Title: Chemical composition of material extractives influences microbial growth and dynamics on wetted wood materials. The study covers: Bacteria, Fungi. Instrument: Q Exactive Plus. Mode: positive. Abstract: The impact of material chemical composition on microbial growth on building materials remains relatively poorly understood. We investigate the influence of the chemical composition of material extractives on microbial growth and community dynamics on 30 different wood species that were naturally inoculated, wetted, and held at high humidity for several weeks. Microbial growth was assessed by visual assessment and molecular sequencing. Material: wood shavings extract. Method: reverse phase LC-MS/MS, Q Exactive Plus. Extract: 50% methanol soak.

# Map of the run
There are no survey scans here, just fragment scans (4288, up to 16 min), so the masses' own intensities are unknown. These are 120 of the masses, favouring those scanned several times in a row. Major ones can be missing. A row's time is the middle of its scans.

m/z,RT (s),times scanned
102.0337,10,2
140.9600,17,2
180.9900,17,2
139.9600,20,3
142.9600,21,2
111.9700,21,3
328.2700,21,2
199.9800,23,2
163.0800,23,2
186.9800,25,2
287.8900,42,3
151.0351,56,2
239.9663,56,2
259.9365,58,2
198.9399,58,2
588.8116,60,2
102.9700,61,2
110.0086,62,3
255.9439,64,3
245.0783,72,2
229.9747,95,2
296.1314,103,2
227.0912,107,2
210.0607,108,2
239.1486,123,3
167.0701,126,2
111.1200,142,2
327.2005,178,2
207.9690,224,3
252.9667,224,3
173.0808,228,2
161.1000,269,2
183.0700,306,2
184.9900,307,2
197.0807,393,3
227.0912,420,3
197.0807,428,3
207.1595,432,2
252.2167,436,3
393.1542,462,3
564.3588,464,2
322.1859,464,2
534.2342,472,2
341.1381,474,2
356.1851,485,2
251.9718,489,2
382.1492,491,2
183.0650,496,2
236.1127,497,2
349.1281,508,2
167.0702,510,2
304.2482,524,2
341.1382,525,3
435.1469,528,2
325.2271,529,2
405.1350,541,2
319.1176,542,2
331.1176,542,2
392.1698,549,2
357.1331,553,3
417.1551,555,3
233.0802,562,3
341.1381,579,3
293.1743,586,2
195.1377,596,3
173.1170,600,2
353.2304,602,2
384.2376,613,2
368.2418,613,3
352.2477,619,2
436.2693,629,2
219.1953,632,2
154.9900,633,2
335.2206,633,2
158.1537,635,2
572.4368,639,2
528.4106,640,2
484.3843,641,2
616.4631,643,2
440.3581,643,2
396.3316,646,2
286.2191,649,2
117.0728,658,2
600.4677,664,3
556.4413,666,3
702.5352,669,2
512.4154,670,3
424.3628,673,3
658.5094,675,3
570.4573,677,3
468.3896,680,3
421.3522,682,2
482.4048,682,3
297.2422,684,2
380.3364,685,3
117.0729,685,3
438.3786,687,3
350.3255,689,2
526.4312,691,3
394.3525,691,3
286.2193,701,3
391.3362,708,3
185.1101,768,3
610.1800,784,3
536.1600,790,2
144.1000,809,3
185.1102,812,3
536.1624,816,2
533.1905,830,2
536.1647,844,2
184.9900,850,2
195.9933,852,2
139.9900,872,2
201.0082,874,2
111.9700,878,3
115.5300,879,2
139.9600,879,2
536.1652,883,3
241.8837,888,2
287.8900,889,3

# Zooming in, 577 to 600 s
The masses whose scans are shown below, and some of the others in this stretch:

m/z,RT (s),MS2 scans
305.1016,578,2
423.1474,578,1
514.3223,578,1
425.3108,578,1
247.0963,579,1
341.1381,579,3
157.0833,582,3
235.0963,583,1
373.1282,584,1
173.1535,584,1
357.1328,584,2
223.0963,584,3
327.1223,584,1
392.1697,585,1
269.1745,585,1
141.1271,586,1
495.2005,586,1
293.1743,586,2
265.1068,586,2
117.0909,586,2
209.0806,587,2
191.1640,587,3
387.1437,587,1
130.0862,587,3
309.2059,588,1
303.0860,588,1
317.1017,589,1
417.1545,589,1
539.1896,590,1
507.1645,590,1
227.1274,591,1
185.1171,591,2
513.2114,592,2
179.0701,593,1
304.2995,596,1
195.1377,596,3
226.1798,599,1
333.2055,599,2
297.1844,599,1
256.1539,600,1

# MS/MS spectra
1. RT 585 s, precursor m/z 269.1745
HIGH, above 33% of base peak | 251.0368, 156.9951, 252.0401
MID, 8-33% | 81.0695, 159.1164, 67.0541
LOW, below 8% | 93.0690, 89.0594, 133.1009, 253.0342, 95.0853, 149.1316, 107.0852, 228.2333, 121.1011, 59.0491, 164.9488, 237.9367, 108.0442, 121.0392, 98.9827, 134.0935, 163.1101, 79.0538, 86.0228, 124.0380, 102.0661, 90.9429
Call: Ion formula probably C15H25O4+. A better scan would help confirm this. Much of the strong signal is not assigned to this ion.

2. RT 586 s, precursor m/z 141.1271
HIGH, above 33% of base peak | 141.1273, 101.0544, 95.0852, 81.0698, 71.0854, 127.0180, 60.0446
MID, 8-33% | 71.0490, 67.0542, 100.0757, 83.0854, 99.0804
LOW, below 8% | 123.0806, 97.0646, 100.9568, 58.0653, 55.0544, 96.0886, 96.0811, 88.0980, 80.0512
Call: Ion C9H17O+, likely [M+H]+ of C9H16O; structure open.
Assigned peaks: 55.0544 = C4H7+ (loss of C5H10O) | 67.0542 = C5H7+ (loss of C4H10O) | 71.0490 = C4H7O+ (loss of C5H10) | 71.0854 = C5H11+ (loss of C4H6O) | 81.0698 = C6H9+ (loss of C3H8O) | 83.0854 = C6H11+ (loss of C3H6O) | 95.0852 = C7H11+ (loss of C2H6O) | 97.0646 = C6H9O+ (loss of C3H8) | 99.0804 = C6H11O+ (loss of C3H6) | 141.1273 = C9H17O+ (precursor)

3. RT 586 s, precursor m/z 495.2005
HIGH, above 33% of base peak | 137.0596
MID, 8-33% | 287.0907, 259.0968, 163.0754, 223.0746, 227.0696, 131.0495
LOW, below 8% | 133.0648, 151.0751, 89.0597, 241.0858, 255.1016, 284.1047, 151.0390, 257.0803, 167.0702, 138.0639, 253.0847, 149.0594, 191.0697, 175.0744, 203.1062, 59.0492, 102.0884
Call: Ion formula probably C28H31O8+.
Assigned peaks: 131.0495 = C9H7O+ | 133.0648 = C9H9O+ | 137.0596 = C8H9O2+ | 151.0751 = C9H11O2+ | 163.0754 = C10H11O2+ | 223.0746 = C15H11O2+ | 227.0696 = C14H11O3+ | 259.0968 = C15H15O4+ | 287.0907 = C16H15O5+

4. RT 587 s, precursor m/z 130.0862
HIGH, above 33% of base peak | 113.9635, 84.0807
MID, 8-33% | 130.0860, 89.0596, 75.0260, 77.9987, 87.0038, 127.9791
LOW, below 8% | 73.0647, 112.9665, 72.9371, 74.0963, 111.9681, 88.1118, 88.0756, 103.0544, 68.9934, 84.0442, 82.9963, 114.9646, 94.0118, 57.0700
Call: Ion C6H12NO2+, likely [M+H]+ of C6H11NO2; structure open. Much of the strong signal is not assigned to this ion.

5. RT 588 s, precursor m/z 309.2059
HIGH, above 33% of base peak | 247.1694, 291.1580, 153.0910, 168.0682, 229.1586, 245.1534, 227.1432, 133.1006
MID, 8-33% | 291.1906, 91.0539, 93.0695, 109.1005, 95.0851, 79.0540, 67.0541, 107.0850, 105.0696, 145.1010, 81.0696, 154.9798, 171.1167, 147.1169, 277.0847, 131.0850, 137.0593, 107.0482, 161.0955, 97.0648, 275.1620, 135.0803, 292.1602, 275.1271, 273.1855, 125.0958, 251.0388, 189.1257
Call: Ion C18H29O4+, likely [M+H]+ of C18H28O4; structure open.
Assigned peaks: 67.0541 = C5H7+ | 79.0540 = C6H7+ | 81.0696 = C6H9+ | 91.0539 = C7H7+ | 93.0695 = C7H9+ | 95.0851 = C7H11+ | 97.0648 = C6H9O+ | 105.0696 = C8H9+ | 107.0482 = C7H7O+ | 107.0850 = C8H11+ | 109.1005 = C8H13+ | 125.0958 = C8H13O+ | 131.0850 = C10H11+ | 133.1006 = C10H13+ | 135.0803 = C9H11O+ | 137.0593 = C8H9O2+ | 145.1010 = C11H13+ | 147.1169 = C11H15+ | 153.0910 = C9H13O2+ | 161.0955 = C11H13O+ | 227.1432 = C16H19O+ | 229.1586 = C16H21O+ | 245.1534 = C16H21O2+ | 247.1694 = C16H23O2+ (loss of C2H6O2) | 273.1855 = C18H25O2+ (loss of 2 H2O)

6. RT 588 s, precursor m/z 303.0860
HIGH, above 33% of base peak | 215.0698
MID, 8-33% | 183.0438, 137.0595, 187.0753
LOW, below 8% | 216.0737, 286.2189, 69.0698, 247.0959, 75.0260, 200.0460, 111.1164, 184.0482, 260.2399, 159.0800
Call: [M+H]+ of C16H14O6; best candidate, uncertain: COc1cc(C=O)cc(-c2cc(C=O)cc(OC)c2O)c1O. Class: Phenols.
Chance of each structure for C16H14O6 [M+H]+: COc1cc(C=O)cc(-c2cc(C=O)cc(OC)c2O)c1O 70% | other 30%
Assigned peaks: 69.0698 = C5H9+ | 137.0595 = C8H9O2+ | 183.0438 = C12H7O2+ | 187.0753 = C12H11O2+ | 215.0698 = C13H11O3+ (loss of C3H4O3)

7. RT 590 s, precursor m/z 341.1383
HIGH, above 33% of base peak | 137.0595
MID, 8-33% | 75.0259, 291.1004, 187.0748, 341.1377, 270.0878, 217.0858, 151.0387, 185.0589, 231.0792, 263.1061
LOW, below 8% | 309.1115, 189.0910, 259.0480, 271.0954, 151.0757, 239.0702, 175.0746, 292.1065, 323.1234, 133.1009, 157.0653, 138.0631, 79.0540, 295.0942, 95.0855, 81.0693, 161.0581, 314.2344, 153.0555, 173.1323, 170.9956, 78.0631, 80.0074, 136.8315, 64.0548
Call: Likely pinoresinol, COc1cc(C2OCC3C(c4ccc(O)c(OC)c4)OCC23)ccc1O (C20H22O6, [M+H-H2O]+).
Chance of each structure: pinoresinol, COc1cc(C2OCC3C(c4ccc(O)c(OC)c4)OCC23)ccc1O as [M+H-H2O]+ 78% | C=C1C(=C)C(c2ccc(O)c(OC)c2)OC1c1ccc(O)c(OC)c1 as [M+H]+ 6% | other 16%
Assigned peaks: 79.0540 = C6H7+ | 81.0693 = C6H9+ | 95.0855 = C7H11+ | 133.1009 = C10H13+ | 137.0595 = C8H9O2+ | 151.0387 = C8H7O3+ | 151.0757 = C9H11O2+ | 157.0653 = C11H9O+ | 173.1323 = C13H17+ | 175.0746 = C11H11O2+ | 185.0589 = C12H9O2+ | 187.0748 = C12H11O2+ | 189.0910 = C12H13O2+ | 217.0858 = C13H13O3+ | 231.0792 = C17H11O+ | 239.0702 = C15H11O3+ | 263.1061 = C18H15O2+ (loss of C2H6O3) | 270.0878 = C16H14O4+• | 271.0954 = C16H15O4+ (loss of C4H6O) | 291.1004 = C19H15O3+ | 309.1115 = C19H17O4+ (loss of CH4O) | 341.1377 = C20H21O5+ (precursor)

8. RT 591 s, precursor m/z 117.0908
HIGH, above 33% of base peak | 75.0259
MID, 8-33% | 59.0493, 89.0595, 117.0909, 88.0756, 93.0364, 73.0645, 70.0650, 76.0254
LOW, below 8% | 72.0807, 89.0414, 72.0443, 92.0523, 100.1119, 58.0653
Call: Ion formula probably C6H13O2+. A better scan would help confirm this. Much of the strong signal is not assigned to this ion.

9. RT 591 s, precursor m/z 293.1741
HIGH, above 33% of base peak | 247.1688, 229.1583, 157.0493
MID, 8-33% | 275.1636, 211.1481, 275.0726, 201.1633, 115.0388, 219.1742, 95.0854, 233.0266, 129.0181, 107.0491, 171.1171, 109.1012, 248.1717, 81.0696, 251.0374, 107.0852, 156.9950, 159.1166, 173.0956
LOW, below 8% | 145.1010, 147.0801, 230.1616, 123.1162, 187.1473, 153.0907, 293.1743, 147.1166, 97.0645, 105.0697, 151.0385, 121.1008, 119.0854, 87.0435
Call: Ion formula C17H25O4+; adduct and structure open.
Assigned peaks: 81.0696 = C6H9+ | 87.0435 = C4H7O2+ | 95.0854 = C7H11+ | 97.0645 = C6H9O+ | 105.0697 = C8H9+ | 107.0491 = C7H7O+ | 107.0852 = C8H11+ | 109.1012 = C8H13+ | 115.0388 = C5H7O3+ | 119.0854 = C9H11+ | 121.1008 = C9H13+ | 123.1162 = C9H15+ | 129.0181 = C5H5O4+ | 145.1010 = C11H13+ | 147.0801 = C10H11O+ | 147.1166 = C11H15+ | 151.0385 = C8H7O3+ | 153.0907 = C9H13O2+ | 157.0493 = C7H9O4+ | 159.1166 = C12H15+ | 171.1171 = C13H15+ | 173.0956 = C12H13O+ | 187.1473 = C14H19+ | 201.1633 = C15H21+ (loss of C2H4O4) | 211.1481 = C16H19+ | 219.1742 = C15H23O+ (loss of C2H2O3) | 229.1583 = C16H21O+ (loss of CH2O2 + H2O) | 247.1688 = C16H23O2+ (loss of CH2O2) | 275.1636 = C17H23O3+ (loss of H2O) | 293.1743 = C17H25O4+ (precursor)

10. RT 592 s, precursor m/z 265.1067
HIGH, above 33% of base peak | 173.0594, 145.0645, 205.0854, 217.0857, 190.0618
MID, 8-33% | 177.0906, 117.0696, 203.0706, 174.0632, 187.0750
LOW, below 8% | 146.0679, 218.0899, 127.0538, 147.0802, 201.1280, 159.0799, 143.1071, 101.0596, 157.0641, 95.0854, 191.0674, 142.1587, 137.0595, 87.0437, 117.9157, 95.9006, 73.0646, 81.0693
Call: Ion formula C14H17O5+; adduct and structure open.
Assigned peaks: 117.0696 = C9H9+ | 145.0645 = C10H9O+ | 173.0594 = C11H9O2+ (loss of C3H8O3) | 177.0906 = C11H13O2+ (loss of C3H4O3) | 187.0750 = C12H11O2+ (loss of C2H6O3) | 190.0618 = C11H10O3+• | 203.0706 = C12H11O3+ (loss of C2H6O2) | 205.0854 = C12H13O3+ (loss of C2H4O2) | 217.0857 = C13H13O3+ (loss of CH4O2)

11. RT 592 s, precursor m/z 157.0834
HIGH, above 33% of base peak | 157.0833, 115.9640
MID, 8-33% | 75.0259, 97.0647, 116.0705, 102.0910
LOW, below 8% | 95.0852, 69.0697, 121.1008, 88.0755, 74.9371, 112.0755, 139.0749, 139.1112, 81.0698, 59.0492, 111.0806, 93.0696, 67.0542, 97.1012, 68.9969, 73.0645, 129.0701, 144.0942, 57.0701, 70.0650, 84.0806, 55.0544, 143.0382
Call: Ion formula probably C6H14NaO3+. The call may need more than this one scan.

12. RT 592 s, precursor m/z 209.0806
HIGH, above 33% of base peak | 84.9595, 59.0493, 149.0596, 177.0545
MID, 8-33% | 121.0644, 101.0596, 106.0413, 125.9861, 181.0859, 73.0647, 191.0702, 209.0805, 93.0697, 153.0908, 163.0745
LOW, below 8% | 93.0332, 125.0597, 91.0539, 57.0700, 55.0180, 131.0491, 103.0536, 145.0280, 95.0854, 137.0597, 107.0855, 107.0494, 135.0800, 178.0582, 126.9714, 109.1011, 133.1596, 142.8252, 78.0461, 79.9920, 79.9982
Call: Ion formula C11H13O4+; adduct and structure open.
Chance of each structure for C11H12O4 [M+H]+: Sinapaldehyde, COc1cc(C=CC=O)cc(OC)c1O 19% | Methyl ferulate, COC(=O)C=Cc1ccc(O)c(OC)c1 6% | other 75%
Assigned peaks: 55.0180 = C3H3O+ | 57.0700 = C4H9+ | 59.0493 = C3H7O+ | 73.0647 = C4H9O+ | 91.0539 = C7H7+ | 93.0332 = C6H5O+ | 93.0697 = C7H9+ | 101.0596 = C5H9O2+ | 103.0536 = C8H7+ | 106.0413 = C7H6O+• | 121.0644 = C8H9O+ (loss of C3H4O3) | 125.0597 = C7H9O2+ (loss of C4H4O2) | 131.0491 = C9H7O+ (loss of C2H6O3) | 145.0280 = C9H5O2+ | 149.0596 = C9H9O2+ (loss of C2H4O2) | 153.0908 = C9H13O2+ (loss of C2O2) | 163.0745 = C10H11O2+ (loss of CH2O2) | 177.0545 = C10H9O3+ (loss of CH4O) | 181.0859 = C10H13O3+ (loss of CO) | 191.0702 = C11H11O3+ (loss of H2O) | 209.0805 = C11H13O4+ (precursor)

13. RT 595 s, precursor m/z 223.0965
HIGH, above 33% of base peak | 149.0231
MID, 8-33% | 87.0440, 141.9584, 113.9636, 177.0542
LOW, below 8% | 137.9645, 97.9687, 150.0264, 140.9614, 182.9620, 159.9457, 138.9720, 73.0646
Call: [M+H]+ of C12H14O4; best candidate, uncertain: Diethyl phthalate, CCOC(=O)c1ccccc1C(=O)OCC. Class: Benzene and substituted derivatives.
Chance of each structure for C12H14O4 [M+H]+: Diethyl phthalate, CCOC(=O)c1ccccc1C(=O)OCC 58% | other 42%
Assigned peaks: 87.0440 = C4H7O2+ | 149.0231 = C8H5O3+ (loss of C4H10O) | 177.0542 = C10H9O3+ (loss of C2H6O)

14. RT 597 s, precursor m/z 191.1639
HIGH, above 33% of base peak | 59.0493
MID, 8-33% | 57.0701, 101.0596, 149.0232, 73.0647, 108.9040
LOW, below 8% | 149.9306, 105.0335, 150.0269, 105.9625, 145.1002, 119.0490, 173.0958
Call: Ion C10H23O3+, likely [M+H]+ of C10H22O3; structure open. Class: Organooxygen compounds.
Chance of each structure for C10H22O3 [M+H]+: 1-(1-butoxypropan-2-yloxy)propan-2-ol, CCCCOCC(C)OCC(C)O 17% | 3-(3-butoxypropoxy)propan-1-ol, CCCCOCCCOCCCO (in silico) 3% | other 80%
Assigned peaks: 57.0701 = C4H9+ | 59.0493 = C3H7O+ | 73.0647 = C4H9O+ | 101.0596 = C5H9O2+

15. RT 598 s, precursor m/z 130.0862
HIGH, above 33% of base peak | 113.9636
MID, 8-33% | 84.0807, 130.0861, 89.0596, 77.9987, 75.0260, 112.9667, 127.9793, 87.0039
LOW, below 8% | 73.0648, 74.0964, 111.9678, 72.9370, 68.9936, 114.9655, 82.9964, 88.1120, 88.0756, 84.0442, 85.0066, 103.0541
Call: Ion C6H12NO2+, likely [M+H]+ of C6H11NO2; structure open. Much of the strong signal is not assigned to this ion.

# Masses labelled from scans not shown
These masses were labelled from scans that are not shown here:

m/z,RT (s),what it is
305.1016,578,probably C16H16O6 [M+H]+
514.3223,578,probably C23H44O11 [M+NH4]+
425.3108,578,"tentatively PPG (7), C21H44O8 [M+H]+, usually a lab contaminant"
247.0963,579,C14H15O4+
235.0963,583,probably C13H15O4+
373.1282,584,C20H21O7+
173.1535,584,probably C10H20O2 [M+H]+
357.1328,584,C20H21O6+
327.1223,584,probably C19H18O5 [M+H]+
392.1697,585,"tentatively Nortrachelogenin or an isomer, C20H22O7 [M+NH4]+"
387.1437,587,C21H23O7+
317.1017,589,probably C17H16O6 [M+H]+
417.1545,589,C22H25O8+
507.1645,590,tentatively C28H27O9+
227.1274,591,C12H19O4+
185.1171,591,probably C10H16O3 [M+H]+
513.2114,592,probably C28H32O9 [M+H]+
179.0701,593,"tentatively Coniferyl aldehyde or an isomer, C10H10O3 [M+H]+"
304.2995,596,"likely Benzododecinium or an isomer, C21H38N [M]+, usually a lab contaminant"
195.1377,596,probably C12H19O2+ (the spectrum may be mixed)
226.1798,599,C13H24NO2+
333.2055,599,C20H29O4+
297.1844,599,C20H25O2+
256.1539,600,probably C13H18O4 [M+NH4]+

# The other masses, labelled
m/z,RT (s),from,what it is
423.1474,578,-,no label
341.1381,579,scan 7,"likely pinoresinol, C20H22O6 [M+H-H2O]+"
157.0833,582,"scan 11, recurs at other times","tentatively C6H14NaO3+ (perhaps background, or a peak's tail)"
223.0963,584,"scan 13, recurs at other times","tentatively Diethyl phthalate, C12H14O4 [M+H]+, usually a lab contaminant (perhaps background, or a peak's tail)"
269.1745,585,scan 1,tentatively C15H25O4+ (the spectrum may be mixed)
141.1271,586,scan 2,probably C9H16O [M+H]+
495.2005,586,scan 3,tentatively C28H31O8+
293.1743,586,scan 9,C17H25O4+
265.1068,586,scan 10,C14H17O5+
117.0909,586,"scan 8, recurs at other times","tentatively C6H13O2+ (the spectrum may be mixed) (perhaps background, or a peak's tail)"
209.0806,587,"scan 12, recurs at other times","C11H13O4+ (perhaps background, or a peak's tail)"
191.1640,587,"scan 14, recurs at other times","probably C10H22O3 [M+H]+ (perhaps background, or a peak's tail)"
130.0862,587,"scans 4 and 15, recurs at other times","probably C6H11NO2 [M+H]+ (the spectrum may be mixed) (perhaps background, or a peak's tail)"
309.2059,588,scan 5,probably C18H28O4 [M+H]+
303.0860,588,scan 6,"tentatively COc1cc(C=O)cc(-c2cc(C=O)cc(OC)c2O)c1O, C16H14O6 [M+H]+"
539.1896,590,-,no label